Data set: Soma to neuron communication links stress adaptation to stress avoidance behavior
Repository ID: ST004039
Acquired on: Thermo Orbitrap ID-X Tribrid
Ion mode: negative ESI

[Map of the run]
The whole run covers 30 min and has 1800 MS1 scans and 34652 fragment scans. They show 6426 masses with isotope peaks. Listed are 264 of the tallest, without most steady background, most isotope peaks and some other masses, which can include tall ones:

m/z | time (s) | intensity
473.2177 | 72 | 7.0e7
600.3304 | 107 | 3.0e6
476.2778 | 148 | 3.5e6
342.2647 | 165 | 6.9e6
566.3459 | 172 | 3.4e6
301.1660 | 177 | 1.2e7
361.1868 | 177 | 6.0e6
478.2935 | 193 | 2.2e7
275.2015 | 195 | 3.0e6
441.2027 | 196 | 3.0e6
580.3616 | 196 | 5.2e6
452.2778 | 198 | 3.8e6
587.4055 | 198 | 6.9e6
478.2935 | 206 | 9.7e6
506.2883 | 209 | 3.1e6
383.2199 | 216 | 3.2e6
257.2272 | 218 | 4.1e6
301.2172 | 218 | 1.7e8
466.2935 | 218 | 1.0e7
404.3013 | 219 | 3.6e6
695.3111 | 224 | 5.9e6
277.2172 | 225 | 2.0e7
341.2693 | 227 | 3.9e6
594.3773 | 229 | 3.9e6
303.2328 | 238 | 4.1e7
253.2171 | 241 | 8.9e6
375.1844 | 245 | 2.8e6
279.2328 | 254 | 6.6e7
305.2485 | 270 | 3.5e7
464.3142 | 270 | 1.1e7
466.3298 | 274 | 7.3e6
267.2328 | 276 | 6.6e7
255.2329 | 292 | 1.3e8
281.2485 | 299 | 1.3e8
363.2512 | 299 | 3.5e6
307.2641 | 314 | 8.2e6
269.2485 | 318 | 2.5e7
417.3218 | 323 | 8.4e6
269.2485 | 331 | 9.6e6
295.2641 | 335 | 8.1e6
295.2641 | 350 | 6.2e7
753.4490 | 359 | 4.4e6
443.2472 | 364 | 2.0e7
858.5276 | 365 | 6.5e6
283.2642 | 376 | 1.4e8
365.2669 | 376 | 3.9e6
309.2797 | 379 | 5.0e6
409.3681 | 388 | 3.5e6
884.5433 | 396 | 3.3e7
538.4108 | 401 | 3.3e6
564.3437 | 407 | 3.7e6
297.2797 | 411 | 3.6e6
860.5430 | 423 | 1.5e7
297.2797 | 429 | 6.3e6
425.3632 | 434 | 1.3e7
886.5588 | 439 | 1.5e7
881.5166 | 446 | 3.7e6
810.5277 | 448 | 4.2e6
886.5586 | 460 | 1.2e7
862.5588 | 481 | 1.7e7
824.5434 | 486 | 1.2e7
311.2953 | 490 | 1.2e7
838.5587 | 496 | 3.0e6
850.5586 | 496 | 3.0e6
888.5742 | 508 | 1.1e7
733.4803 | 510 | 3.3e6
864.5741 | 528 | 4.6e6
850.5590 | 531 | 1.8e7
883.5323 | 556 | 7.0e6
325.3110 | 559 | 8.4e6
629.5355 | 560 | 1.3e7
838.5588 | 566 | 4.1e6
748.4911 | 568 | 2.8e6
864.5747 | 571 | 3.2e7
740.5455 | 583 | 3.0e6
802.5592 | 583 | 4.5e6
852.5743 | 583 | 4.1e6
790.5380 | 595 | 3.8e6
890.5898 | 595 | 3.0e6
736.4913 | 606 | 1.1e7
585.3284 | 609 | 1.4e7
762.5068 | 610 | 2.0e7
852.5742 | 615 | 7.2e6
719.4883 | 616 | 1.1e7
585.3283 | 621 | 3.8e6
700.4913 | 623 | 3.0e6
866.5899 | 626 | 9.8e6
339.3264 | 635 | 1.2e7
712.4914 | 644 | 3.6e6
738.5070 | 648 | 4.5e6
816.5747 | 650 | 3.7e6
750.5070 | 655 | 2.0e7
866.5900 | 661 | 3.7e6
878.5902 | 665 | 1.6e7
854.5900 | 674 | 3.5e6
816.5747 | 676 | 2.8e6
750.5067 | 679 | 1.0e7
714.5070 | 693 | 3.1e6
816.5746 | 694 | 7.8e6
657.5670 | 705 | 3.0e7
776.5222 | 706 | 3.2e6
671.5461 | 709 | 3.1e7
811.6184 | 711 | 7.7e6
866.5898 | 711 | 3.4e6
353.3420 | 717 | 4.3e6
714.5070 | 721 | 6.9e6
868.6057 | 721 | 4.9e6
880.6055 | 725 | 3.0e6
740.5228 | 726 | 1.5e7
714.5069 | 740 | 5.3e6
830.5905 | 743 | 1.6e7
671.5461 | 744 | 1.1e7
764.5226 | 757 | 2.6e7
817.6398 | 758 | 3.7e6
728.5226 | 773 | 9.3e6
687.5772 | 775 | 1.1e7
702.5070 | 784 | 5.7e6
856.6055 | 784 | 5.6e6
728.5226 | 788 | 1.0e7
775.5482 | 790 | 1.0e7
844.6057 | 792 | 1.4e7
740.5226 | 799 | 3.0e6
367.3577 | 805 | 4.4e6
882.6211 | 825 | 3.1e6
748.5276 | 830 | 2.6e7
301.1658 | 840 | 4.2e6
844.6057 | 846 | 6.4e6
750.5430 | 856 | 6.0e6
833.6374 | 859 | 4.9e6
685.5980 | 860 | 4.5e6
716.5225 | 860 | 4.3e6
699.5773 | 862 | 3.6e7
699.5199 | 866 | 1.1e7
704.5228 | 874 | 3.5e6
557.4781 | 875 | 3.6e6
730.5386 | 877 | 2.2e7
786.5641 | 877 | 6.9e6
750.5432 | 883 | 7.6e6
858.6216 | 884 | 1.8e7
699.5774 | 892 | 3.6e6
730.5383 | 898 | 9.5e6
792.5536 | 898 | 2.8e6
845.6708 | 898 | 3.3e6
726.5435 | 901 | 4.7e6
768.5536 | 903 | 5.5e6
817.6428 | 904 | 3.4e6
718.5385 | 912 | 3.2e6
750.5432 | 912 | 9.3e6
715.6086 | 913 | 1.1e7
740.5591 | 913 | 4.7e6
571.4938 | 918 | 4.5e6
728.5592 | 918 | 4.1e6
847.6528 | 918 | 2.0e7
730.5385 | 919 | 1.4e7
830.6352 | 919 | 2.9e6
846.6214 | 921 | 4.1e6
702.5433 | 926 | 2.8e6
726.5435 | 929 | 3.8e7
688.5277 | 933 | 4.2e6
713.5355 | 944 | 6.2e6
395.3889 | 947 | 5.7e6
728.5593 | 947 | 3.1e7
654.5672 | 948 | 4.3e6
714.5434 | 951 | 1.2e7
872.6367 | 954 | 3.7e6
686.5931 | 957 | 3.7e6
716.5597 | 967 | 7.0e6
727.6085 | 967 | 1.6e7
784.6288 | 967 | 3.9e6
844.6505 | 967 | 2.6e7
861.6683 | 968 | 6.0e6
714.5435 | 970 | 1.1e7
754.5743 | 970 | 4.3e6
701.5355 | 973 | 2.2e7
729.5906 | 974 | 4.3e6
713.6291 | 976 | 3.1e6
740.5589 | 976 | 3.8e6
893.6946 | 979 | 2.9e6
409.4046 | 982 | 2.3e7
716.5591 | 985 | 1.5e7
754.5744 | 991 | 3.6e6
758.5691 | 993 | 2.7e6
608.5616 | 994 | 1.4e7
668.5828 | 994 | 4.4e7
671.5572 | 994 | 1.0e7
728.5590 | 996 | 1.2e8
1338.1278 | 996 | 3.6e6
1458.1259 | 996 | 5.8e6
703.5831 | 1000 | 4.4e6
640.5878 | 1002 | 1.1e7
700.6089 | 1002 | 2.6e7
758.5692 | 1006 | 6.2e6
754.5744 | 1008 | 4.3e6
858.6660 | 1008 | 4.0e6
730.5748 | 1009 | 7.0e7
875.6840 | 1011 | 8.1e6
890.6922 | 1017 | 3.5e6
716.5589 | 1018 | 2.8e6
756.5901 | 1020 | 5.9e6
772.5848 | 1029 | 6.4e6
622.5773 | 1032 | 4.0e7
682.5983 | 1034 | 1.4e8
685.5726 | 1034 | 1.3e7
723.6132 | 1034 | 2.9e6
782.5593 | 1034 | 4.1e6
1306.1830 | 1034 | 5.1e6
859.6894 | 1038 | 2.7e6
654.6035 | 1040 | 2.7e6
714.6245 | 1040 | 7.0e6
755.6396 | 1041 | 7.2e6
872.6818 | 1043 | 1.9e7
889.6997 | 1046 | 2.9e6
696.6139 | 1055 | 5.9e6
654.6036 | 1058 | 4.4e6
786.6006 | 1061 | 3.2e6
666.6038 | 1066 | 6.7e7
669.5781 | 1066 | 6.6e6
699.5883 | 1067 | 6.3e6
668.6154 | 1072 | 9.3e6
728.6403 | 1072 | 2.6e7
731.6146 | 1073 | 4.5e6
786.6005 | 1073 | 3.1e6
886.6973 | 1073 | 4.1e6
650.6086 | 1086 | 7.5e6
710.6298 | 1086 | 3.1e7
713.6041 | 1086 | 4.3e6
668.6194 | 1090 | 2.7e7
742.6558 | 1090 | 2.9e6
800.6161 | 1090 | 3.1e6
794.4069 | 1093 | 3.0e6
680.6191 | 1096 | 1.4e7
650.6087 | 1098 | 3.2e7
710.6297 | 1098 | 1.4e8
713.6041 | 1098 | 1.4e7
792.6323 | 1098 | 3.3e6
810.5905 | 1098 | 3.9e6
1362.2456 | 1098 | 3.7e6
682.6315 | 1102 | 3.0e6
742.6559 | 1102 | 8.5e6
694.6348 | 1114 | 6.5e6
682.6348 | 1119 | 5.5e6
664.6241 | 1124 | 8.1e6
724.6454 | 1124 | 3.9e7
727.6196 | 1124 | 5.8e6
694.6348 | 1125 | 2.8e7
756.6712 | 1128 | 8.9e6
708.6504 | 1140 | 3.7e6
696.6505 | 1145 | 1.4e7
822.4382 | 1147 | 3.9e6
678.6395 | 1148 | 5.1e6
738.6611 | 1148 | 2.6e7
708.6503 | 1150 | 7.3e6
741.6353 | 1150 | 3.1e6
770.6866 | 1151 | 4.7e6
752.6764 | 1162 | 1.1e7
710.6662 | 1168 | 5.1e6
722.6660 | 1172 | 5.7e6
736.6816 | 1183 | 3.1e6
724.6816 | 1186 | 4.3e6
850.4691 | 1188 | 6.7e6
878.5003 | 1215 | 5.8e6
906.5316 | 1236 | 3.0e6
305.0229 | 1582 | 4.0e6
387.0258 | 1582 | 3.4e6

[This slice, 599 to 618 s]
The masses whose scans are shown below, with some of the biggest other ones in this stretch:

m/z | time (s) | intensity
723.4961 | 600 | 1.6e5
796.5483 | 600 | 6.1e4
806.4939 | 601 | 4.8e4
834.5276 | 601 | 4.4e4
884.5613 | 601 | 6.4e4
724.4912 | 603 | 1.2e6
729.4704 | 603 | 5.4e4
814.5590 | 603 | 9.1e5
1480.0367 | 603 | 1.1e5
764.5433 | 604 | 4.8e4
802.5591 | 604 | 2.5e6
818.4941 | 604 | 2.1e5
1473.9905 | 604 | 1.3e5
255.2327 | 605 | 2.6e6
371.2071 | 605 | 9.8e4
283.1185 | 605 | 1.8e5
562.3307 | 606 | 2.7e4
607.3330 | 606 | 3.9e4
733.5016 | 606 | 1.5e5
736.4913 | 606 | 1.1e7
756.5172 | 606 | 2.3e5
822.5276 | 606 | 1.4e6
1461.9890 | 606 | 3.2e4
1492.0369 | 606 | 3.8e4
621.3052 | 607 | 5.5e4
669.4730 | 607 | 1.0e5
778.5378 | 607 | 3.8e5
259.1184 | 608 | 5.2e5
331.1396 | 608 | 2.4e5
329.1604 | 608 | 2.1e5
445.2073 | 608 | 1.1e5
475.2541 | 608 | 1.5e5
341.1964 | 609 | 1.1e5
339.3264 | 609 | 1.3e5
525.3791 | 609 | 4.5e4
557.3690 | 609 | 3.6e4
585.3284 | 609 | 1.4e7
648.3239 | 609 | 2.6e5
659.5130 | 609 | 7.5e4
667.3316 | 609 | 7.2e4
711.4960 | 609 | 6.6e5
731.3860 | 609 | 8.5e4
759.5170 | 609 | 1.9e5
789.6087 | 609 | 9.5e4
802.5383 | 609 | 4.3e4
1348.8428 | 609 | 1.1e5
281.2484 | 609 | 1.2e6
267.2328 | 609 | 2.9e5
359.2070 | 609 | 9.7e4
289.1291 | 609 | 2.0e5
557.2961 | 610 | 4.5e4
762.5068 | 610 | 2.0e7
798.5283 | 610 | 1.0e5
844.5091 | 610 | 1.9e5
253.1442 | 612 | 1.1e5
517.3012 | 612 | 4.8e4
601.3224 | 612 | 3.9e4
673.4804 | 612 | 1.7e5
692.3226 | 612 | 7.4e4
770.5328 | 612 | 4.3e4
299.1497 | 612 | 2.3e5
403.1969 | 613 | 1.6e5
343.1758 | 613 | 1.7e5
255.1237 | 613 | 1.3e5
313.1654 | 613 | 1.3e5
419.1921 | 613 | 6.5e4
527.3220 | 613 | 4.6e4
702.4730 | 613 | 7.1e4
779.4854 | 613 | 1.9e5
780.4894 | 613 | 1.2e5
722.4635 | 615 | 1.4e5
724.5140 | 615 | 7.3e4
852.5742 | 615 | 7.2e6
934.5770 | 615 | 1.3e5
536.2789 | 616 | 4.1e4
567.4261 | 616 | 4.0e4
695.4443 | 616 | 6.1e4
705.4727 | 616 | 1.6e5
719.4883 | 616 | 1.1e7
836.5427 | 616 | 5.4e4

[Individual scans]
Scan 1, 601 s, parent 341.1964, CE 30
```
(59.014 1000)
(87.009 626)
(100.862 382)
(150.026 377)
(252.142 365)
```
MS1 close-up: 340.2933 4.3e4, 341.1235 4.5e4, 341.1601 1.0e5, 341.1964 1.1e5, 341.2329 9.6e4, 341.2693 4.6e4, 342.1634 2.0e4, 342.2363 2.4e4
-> Ion formula probably C18H29O6-. Confidence 0.89. The spectrum may be mixed.
Peaks: 59.014: C2H3O2- | 87.009: C3H3O3-

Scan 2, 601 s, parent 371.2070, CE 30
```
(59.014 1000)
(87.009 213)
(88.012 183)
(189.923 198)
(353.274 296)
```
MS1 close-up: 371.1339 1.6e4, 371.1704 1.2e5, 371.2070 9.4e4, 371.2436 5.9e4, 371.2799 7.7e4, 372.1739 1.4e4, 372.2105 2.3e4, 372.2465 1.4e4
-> Ion formula probably C19H31O7-. Confidence 0.87. The spectrum may be mixed.
Peaks: 59.014: C2H3O2- | 87.009: C3H3O3-

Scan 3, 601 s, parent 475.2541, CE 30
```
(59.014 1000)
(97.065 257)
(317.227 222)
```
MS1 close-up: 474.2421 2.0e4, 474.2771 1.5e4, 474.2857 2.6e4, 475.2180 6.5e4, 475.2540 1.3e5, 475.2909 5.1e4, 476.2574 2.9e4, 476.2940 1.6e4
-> Ion formula C23H39O10-; adduct and structure open. This scan alone may not settle the call. Confidence 0.94. The spectrum may be mixed.
Peaks: 59.014: C2H3O2- | 97.065: C6H9O-

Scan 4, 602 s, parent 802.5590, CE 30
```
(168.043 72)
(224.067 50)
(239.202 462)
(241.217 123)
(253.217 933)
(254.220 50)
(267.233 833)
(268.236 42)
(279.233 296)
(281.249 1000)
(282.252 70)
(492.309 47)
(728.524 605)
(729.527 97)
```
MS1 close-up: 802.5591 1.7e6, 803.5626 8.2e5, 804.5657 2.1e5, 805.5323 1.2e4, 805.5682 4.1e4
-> phosphatidylcholine; PC 33:2; C41H78NO8P; [M+CH3COO]-. Only the total of carbons and double bonds is known.
Peaks: 168.043: C4H11NO4P- | 239.202: C15H27O2- | 241.217: C15H29O2- | 253.217: C16H29O2- | 267.233: C17H31O2- | 279.233: C18H31O2- | 281.249: C18H33O2- | 492.309: C24H47NO7P- | 728.524: C40H75NO8P- (C3H6O2 lost)

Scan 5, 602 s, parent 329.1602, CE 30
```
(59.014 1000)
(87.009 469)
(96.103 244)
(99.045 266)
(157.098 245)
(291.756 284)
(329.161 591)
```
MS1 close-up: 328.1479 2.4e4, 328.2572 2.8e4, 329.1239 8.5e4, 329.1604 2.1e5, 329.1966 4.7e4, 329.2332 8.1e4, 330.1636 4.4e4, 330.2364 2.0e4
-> Ion formula probably C16H25O7-. Confidence 0.87. The spectrum may be mixed.
Peaks: 59.014: C2H3O2- | 87.009: C3H3O3- | 99.045: C5H7O2- | 329.161: precursor

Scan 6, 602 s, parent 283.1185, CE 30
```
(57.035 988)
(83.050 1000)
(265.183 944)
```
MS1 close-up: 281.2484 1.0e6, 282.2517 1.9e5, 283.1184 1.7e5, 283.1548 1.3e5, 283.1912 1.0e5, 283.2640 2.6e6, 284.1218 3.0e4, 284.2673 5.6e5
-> Ion formula probably C14H19O6-. Confidence 0.66. The spectrum may be mixed.
Peaks: 57.035: C3H5O- | 83.050: C5H7O-

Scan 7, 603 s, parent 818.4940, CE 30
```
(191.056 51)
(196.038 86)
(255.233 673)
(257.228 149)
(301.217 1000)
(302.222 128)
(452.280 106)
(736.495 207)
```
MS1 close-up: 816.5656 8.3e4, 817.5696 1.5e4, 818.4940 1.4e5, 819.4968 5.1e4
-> Ion formula probably C43H74NNaO10P-. Another ion of the same compound would help confirm this. Confidence 0.50.
Peaks: 191.056: C7H11O6- | 255.233: C16H31O2- | 257.228: C19H29- | 301.217: C20H29O2- | 452.280: C28H38NO4-

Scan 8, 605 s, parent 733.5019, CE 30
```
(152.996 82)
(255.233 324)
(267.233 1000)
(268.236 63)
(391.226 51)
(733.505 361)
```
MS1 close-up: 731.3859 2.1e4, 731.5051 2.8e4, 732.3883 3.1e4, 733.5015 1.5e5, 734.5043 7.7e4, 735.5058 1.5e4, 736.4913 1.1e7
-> [M-H]- of PG 16:0_17:1, C39H75O10P (rule-based lipid annotation). Chain lengths come from the fragments; sn-positions and double-bond positions are open.
Peaks: 152.996: C3H6O5P- | 255.233: C16H31O2- | 267.233: C17H31O2- | 391.226: C19H36O6P- | 733.505: precursor

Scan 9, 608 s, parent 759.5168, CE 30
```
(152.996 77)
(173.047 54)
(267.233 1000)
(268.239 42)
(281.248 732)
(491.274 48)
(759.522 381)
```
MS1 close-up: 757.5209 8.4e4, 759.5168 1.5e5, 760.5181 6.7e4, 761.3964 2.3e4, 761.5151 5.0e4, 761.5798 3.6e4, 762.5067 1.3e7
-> PG 17:1_18:1, C41H77O10P, [M-H]-; phosphatidylglycerol (or its isomer BMP) by its class-specific fragments.
Peaks: 152.996: C3H6O5P- | 267.233: C17H31O2- | 281.248: C18H33O2- | 759.522: precursor

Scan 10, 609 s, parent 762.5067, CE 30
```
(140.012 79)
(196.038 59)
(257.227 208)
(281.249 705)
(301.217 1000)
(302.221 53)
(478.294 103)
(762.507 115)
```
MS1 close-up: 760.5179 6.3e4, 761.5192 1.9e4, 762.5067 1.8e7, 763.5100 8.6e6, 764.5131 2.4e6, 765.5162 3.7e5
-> PE 18:1_20:5, C43H74NO8P, [M-H]-; phosphatidylethanolamine by its class-specific fragments. Chain lengths come from the fragments; sn-positions and double-bond positions are open.
Peaks: 140.012: C2H7NO4P- | 196.038: C5H11NO5P- | 257.227: C19H29- | 281.249: C18H33O2- | 301.217: C20H29O2- | 478.294: C23H45NO7P- | 762.507: precursor

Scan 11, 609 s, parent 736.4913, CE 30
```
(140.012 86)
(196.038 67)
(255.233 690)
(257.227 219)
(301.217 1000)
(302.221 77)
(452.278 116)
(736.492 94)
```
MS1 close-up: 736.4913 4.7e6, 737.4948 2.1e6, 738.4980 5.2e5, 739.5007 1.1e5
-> Level 3: PE 16:0_20:5 | C41H72NO8P | [M-H]-. Double-bond positions are not determined.
Peaks: 140.012: C2H7NO4P- | 196.038: C5H11NO5P- | 255.233: C16H31O2- | 257.227: C19H29- | 301.217: C20H29O2- | 452.278: C21H43NO7P- | 736.492: precursor

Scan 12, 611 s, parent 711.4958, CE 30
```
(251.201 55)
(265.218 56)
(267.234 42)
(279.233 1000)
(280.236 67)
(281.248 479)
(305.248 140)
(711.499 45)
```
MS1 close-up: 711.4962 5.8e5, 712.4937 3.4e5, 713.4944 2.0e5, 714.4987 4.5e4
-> Ion C40H72O8P-, likely [M-H]- of C40H73O8P; structure open. Confidence 0.98. Class: Glycerophospholipids.
Peaks: 251.201: C16H27O2- | 265.218: C17H29O2- | 279.233: C18H31O2- | 281.248: C18H33O2- | 305.248: C20H33O2- | 711.499: precursor
Ranked candidates for C40H73O8P [M-H]-: 10% CCCCCC=CCC=CCCCCCCCC(=O)OCC(COP(=O)(O)OC)OC(=O)CCCCCCCC=CCCCCCCCC (in silico) | 4% CCCCCC=CCC=CCCCCCCCCCC(=O)OC(COC(=O)CCCCCCCC=CCCCCCC)COP(=O)(O)OC | 3% CCCCCC=CCC=CCCCCCCCC(=O)OC(COC(=O)CCCCCCCC=CCCCCCCC)COP(=O)(O)OCC | 83% not listed

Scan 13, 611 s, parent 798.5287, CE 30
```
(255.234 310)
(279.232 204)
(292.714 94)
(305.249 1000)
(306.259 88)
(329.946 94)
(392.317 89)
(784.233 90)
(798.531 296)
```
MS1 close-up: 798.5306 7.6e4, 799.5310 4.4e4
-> Ion formula probably C43H77NO10P-. Confidence 0.57.
Peaks: 255.234: C16H31O2- | 305.249: C20H33O2- | 392.317: C24H42NO3- | 798.531: precursor

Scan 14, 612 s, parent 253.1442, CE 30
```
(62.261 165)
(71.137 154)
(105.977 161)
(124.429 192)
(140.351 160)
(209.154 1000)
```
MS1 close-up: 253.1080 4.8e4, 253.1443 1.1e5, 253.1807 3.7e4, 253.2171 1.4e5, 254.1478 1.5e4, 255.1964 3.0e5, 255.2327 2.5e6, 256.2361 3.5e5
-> Ion formula C14H21O4-; adduct and structure open. This scan alone may not settle the call. Confidence 0.98. The spectrum may be mixed.
Peaks: 209.154: C13H21O2- (CO2 lost)

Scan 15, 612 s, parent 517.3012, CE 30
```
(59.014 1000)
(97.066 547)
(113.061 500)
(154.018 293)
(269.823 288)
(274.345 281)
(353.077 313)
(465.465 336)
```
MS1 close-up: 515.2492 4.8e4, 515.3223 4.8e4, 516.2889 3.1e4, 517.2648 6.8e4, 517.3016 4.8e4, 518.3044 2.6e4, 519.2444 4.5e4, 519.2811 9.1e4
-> Ion formula probably C26H45O10-. Another ion of the same compound would help confirm this. Confidence 0.71. The spectrum may be mixed.
Peaks: 59.014: C2H3O2- | 97.066: C6H9O- | 113.061: C6H9O2-

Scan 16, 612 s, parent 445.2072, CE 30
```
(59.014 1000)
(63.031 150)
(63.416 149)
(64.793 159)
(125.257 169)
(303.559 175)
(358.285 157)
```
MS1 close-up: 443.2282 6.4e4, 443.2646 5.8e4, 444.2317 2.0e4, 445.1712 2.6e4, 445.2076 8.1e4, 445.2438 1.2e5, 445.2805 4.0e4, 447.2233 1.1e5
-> Ion formula probably C21H33O10-. This scan alone may not settle the call. Confidence 0.86. The spectrum may be mixed.
Peaks: 59.014: C2H3O2-

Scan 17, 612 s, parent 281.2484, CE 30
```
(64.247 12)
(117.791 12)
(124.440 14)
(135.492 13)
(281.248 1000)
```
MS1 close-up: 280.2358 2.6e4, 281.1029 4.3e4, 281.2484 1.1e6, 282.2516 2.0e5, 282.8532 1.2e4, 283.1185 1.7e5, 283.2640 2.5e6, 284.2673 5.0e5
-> Ion formula probably C18H33O2-. This scan alone may not settle the call.

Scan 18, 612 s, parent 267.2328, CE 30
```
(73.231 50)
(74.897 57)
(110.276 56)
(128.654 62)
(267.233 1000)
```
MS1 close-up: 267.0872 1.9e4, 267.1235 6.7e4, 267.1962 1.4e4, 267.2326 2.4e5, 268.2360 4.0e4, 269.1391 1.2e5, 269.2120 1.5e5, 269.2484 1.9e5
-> Ion formula C17H31O2-; adduct and structure open. This scan alone may not settle the call.

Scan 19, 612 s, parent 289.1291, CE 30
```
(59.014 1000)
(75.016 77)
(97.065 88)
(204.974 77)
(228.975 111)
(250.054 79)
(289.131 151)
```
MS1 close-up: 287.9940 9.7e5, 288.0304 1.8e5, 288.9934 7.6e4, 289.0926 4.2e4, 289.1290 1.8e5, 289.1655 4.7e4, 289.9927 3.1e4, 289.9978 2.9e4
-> Ion formula probably C13H21O7-. This scan alone may not settle the call. Confidence 0.89. The spectrum may be mixed.
Peaks: 59.014: C2H3O2- | 97.065: C6H9O- | 289.131: precursor

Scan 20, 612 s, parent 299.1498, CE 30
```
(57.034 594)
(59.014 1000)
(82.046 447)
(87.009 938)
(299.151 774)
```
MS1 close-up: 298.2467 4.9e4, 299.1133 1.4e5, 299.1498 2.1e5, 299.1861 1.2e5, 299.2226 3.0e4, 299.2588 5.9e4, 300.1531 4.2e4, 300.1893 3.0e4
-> Ion formula probably C15H23O6-. Confidence 0.83. The spectrum may be mixed.
Peaks: 57.034: C3H5O- | 59.014: C2H3O2- | 87.009: C3H3O3- | 299.151: precursor

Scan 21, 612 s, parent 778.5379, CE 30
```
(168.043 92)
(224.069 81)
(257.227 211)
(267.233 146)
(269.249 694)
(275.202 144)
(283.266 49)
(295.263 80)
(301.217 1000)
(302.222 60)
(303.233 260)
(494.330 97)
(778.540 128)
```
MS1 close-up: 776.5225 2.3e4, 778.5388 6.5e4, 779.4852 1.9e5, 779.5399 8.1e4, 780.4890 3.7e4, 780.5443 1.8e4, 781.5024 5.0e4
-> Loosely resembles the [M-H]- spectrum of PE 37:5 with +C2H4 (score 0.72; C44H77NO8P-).

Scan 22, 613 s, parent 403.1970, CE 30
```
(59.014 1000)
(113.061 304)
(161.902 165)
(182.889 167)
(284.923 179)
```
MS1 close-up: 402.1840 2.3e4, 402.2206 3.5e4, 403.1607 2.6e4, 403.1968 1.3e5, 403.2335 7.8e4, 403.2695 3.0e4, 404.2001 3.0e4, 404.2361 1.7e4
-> Ion formula C19H31O9-; adduct and structure open. This scan alone may not settle the call. Confidence 0.97. The spectrum may be mixed.
Peaks: 59.014: C2H3O2- | 113.061: C6H9O2-

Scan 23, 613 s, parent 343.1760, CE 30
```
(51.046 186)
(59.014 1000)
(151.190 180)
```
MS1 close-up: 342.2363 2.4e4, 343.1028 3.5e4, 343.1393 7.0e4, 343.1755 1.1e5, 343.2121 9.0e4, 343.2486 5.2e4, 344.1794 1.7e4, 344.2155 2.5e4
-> Ion formula probably C17H27O7-. Confidence 0.87. The spectrum may be mixed.
Peaks: 59.014: C2H3O2-

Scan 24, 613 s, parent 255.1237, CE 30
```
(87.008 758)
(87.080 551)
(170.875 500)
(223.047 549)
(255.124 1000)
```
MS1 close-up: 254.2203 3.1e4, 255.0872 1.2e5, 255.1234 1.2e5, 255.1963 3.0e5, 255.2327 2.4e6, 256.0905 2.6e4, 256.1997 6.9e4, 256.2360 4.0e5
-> Ion formula probably C13H19O5-. This scan alone may not settle the call. The spectrum may be mixed.

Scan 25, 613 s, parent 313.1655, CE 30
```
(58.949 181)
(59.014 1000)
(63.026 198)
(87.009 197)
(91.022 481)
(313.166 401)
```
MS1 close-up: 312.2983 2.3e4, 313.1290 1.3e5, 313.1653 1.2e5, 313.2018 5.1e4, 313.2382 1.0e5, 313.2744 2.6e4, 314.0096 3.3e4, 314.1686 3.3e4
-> Ion formula probably C16H25O6-. This scan alone may not settle the call. Confidence 0.88. The spectrum may be mixed.
Peaks: 59.014: C2H3O2- | 87.009: C3H3O3- | 313.166: precursor

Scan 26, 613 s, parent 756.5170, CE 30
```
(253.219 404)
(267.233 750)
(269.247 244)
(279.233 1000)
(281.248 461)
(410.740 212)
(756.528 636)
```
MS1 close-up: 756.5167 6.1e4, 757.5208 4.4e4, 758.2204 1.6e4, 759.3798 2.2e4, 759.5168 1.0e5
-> A weak lead: PE 36:3;O, C41H76NO9P, [M-H]-. Confidence 0.59.
Peaks: 267.233: C17H31O2- | 279.233: C18H31O2- | 281.248: C18H33O2-

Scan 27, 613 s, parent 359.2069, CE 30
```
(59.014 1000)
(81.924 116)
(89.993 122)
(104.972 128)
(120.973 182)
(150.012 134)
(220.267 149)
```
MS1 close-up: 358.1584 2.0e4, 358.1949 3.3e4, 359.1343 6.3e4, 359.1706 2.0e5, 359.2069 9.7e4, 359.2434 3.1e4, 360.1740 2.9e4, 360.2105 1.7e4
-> Ion formula probably C18H31O7-. Confidence 0.65. The spectrum may be mixed.
Peaks: 59.014: C2H3O2-

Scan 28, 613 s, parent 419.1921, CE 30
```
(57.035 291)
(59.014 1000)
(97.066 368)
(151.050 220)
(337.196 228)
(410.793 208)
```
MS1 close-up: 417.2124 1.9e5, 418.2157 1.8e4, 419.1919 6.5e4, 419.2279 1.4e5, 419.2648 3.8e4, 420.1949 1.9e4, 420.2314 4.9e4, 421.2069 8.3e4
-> Ion formula probably C19H31O10-. Another ion of the same compound would help confirm this. Confidence 0.87. The spectrum may be mixed.
Peaks: 57.035: C3H5O- | 59.014: C2H3O2- | 97.066: C6H9O-

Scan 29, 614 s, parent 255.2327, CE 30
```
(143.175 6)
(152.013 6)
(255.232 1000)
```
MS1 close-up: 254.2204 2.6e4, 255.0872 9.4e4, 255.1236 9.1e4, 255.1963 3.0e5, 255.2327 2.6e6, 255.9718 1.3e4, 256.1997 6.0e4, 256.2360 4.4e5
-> Ion formula probably C16H31O2-. This scan alone may not settle the call.

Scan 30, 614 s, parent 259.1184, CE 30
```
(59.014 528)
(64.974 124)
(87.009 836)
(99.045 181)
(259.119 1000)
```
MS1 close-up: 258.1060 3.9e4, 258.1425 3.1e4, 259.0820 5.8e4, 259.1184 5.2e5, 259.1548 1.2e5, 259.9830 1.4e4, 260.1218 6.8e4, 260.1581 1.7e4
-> Ion C12H19O6-, likely [M+HCOO]- of C11H18O4; structure open. Confidence 0.80.
Peaks: 59.014: C2H3O2- | 87.009: C3H3O3- | 99.045: C5H7O2- | 259.119: precursor

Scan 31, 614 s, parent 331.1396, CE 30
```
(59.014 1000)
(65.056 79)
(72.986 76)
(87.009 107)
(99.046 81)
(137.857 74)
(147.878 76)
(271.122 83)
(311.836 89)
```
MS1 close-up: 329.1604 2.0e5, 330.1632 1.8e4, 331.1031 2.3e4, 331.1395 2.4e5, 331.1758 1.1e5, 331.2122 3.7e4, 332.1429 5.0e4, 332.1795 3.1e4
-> Ion formula C15H23O8-; adduct and structure open. This scan alone may not settle the call. Confidence 0.97.
Peaks: 59.014: C2H3O2- | 87.009: C3H3O3- | 99.046: C5H7O2-

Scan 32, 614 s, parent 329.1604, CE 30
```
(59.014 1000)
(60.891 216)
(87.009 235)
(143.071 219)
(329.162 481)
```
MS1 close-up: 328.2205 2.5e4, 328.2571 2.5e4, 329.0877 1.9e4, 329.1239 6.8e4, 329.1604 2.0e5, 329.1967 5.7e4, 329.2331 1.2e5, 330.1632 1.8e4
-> Ion formula C16H25O7-; adduct and structure open. This scan alone may not settle the call. Confidence 0.92. The spectrum may be mixed.
Peaks: 59.014: C2H3O2- | 87.009: C3H3O3- | 143.071: C7H11O3- | 329.162: precursor

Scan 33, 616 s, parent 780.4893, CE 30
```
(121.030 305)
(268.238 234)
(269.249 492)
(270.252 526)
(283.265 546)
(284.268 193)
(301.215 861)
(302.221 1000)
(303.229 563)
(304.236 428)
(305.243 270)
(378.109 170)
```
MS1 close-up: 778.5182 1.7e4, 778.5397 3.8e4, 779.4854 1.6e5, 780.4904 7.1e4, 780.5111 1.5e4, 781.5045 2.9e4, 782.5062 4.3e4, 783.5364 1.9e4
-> Ion formula probably C43H72O10P-. What was isolated is the M+1 isotope of that ion.

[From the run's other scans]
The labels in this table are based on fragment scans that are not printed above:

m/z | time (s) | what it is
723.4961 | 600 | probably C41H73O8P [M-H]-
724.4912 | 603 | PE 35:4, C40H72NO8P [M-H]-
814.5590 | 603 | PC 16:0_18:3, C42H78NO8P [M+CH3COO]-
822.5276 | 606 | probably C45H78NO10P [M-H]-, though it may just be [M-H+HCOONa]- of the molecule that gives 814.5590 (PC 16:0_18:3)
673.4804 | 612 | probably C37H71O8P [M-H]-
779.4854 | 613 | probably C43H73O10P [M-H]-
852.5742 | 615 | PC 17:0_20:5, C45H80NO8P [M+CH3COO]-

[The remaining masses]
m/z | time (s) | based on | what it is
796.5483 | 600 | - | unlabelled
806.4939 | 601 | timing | probably [M-H+CH3COONa]- of the molecule that gives 724.4912 (PE 35:4)
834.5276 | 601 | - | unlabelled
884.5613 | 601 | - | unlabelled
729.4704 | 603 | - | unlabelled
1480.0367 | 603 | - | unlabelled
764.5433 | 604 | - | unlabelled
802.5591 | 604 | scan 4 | PC 33:2, C41H78NO8P [M+CH3COO]-
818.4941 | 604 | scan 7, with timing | probably [M-H+CH3COONa]- of the molecule that gives 736.4913 (PE 16:0_20:5)
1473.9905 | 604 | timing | probably [2M-H]- of the molecule that gives 736.4913 (PE 16:0_20:5)
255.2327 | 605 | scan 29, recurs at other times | tentatively C16H31O2- (perhaps background, or a peak's tail)
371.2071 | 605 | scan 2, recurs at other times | tentatively C19H31O7- (the spectrum may be mixed) (perhaps background, or a peak's tail)
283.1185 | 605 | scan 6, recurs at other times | tentatively C14H19O6- (the spectrum may be mixed) (perhaps background, or a peak's tail)
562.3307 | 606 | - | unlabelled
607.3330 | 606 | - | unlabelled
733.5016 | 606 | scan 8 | PG 16:0_17:1 or its isomer BMP, C39H75O10P [M-H]-
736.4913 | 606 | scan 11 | PE 16:0_20:5, C41H72NO8P [M-H]-
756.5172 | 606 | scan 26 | tentatively PE 36:3;O, C41H76NO9P [M-H]-
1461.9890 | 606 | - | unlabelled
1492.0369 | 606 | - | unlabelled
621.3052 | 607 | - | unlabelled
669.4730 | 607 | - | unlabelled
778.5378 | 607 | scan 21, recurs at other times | unlabelled (perhaps background, or a peak's tail)
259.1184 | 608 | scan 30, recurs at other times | probably C11H18O4 [M+HCOO]- (perhaps background, or a peak's tail)
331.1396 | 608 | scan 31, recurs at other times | probably C15H23O8- (perhaps background, or a peak's tail)
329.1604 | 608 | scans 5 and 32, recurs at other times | tentatively C16H25O7- (the spectrum may be mixed) (perhaps background, or a peak's tail)
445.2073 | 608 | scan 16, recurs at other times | tentatively C21H33O10- (the spectrum may be mixed) (perhaps background, or a peak's tail)
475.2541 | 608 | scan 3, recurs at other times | probably C23H39O10- (the spectrum may be mixed) (perhaps background, or a peak's tail)
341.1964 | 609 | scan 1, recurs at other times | tentatively C18H29O6- (the spectrum may be mixed) (perhaps background, or a peak's tail)
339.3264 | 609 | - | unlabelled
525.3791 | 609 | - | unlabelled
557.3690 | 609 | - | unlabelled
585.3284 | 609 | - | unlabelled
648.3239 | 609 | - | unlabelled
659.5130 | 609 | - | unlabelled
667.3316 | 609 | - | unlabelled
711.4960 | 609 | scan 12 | probably C40H73O8P [M-H]-
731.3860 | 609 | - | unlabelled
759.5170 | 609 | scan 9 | PG 17:1_18:1 or its isomer BMP, C41H77O10P [M-H]-
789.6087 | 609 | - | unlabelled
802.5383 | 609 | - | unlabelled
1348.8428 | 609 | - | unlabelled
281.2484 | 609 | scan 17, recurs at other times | tentatively C18H33O2- (perhaps background, or a peak's tail)
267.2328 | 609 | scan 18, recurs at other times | probably C17H31O2- (perhaps background, or a peak's tail)
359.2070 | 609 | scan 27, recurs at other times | tentatively C18H31O7- (the spectrum may be mixed) (perhaps background, or a peak's tail)
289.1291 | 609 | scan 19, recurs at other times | tentatively C13H21O7- (the spectrum may be mixed) (perhaps background, or a peak's tail)
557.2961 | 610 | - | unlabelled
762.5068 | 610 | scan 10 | PE 18:1_20:5, C43H74NO8P [M-H]-
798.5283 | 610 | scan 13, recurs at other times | tentatively C43H77NO10P- (perhaps background, or a peak's tail)
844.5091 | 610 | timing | probably [M-H+CH3COONa]- of the molecule that gives 762.5068 (PE 18:1_20:5)
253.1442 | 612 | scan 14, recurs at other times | probably C14H21O4- (the spectrum may be mixed) (perhaps background, or a peak's tail)
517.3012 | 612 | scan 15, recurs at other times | tentatively C26H45O10- (the spectrum may be mixed) (perhaps background, or a peak's tail)
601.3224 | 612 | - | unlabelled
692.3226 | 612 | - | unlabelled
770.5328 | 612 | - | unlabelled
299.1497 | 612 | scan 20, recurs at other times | tentatively C15H23O6- (the spectrum may be mixed) (perhaps background, or a peak's tail)
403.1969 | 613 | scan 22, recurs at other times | probably C19H31O9- (the spectrum may be mixed) (perhaps background, or a peak's tail)
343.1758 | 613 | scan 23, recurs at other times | tentatively C17H27O7- (the spectrum may be mixed) (perhaps background, or a peak's tail)
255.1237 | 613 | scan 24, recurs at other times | tentatively C13H19O5- (the spectrum may be mixed) (perhaps background, or a peak's tail)
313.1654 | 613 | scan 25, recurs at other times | tentatively C16H25O6- (the spectrum may be mixed) (perhaps background, or a peak's tail)
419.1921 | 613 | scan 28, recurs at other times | tentatively C19H31O10- (the spectrum may be mixed) (perhaps background, or a peak's tail)
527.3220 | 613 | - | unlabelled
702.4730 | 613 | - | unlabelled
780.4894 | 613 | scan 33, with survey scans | probably an isotope peak of 779.4854
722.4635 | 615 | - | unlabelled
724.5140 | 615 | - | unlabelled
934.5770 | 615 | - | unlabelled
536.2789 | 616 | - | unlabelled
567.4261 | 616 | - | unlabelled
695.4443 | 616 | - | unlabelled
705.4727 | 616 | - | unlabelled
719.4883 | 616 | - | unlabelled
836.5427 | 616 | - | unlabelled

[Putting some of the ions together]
- At 603 s, 2 masses probably come from one molecule, PE 35:4 (C40H72NO8P): 724.4912 [M-H]- and 806.4939 [M-H+CH3COONa]-.
- At 606 s, 3 masses probably come from one molecule, PE 16:0_20:5 (C41H72NO8P): 736.4913 [M-H]-, 818.4941 [M-H+CH3COONa]- and 1473.9905 [2M-H]-.
- At 610 s, 2 masses probably come from one molecule, PE 18:1_20:5 (C43H74NO8P): 762.5068 [M-H]- and 844.5091 [M-H+CH3COONa]-.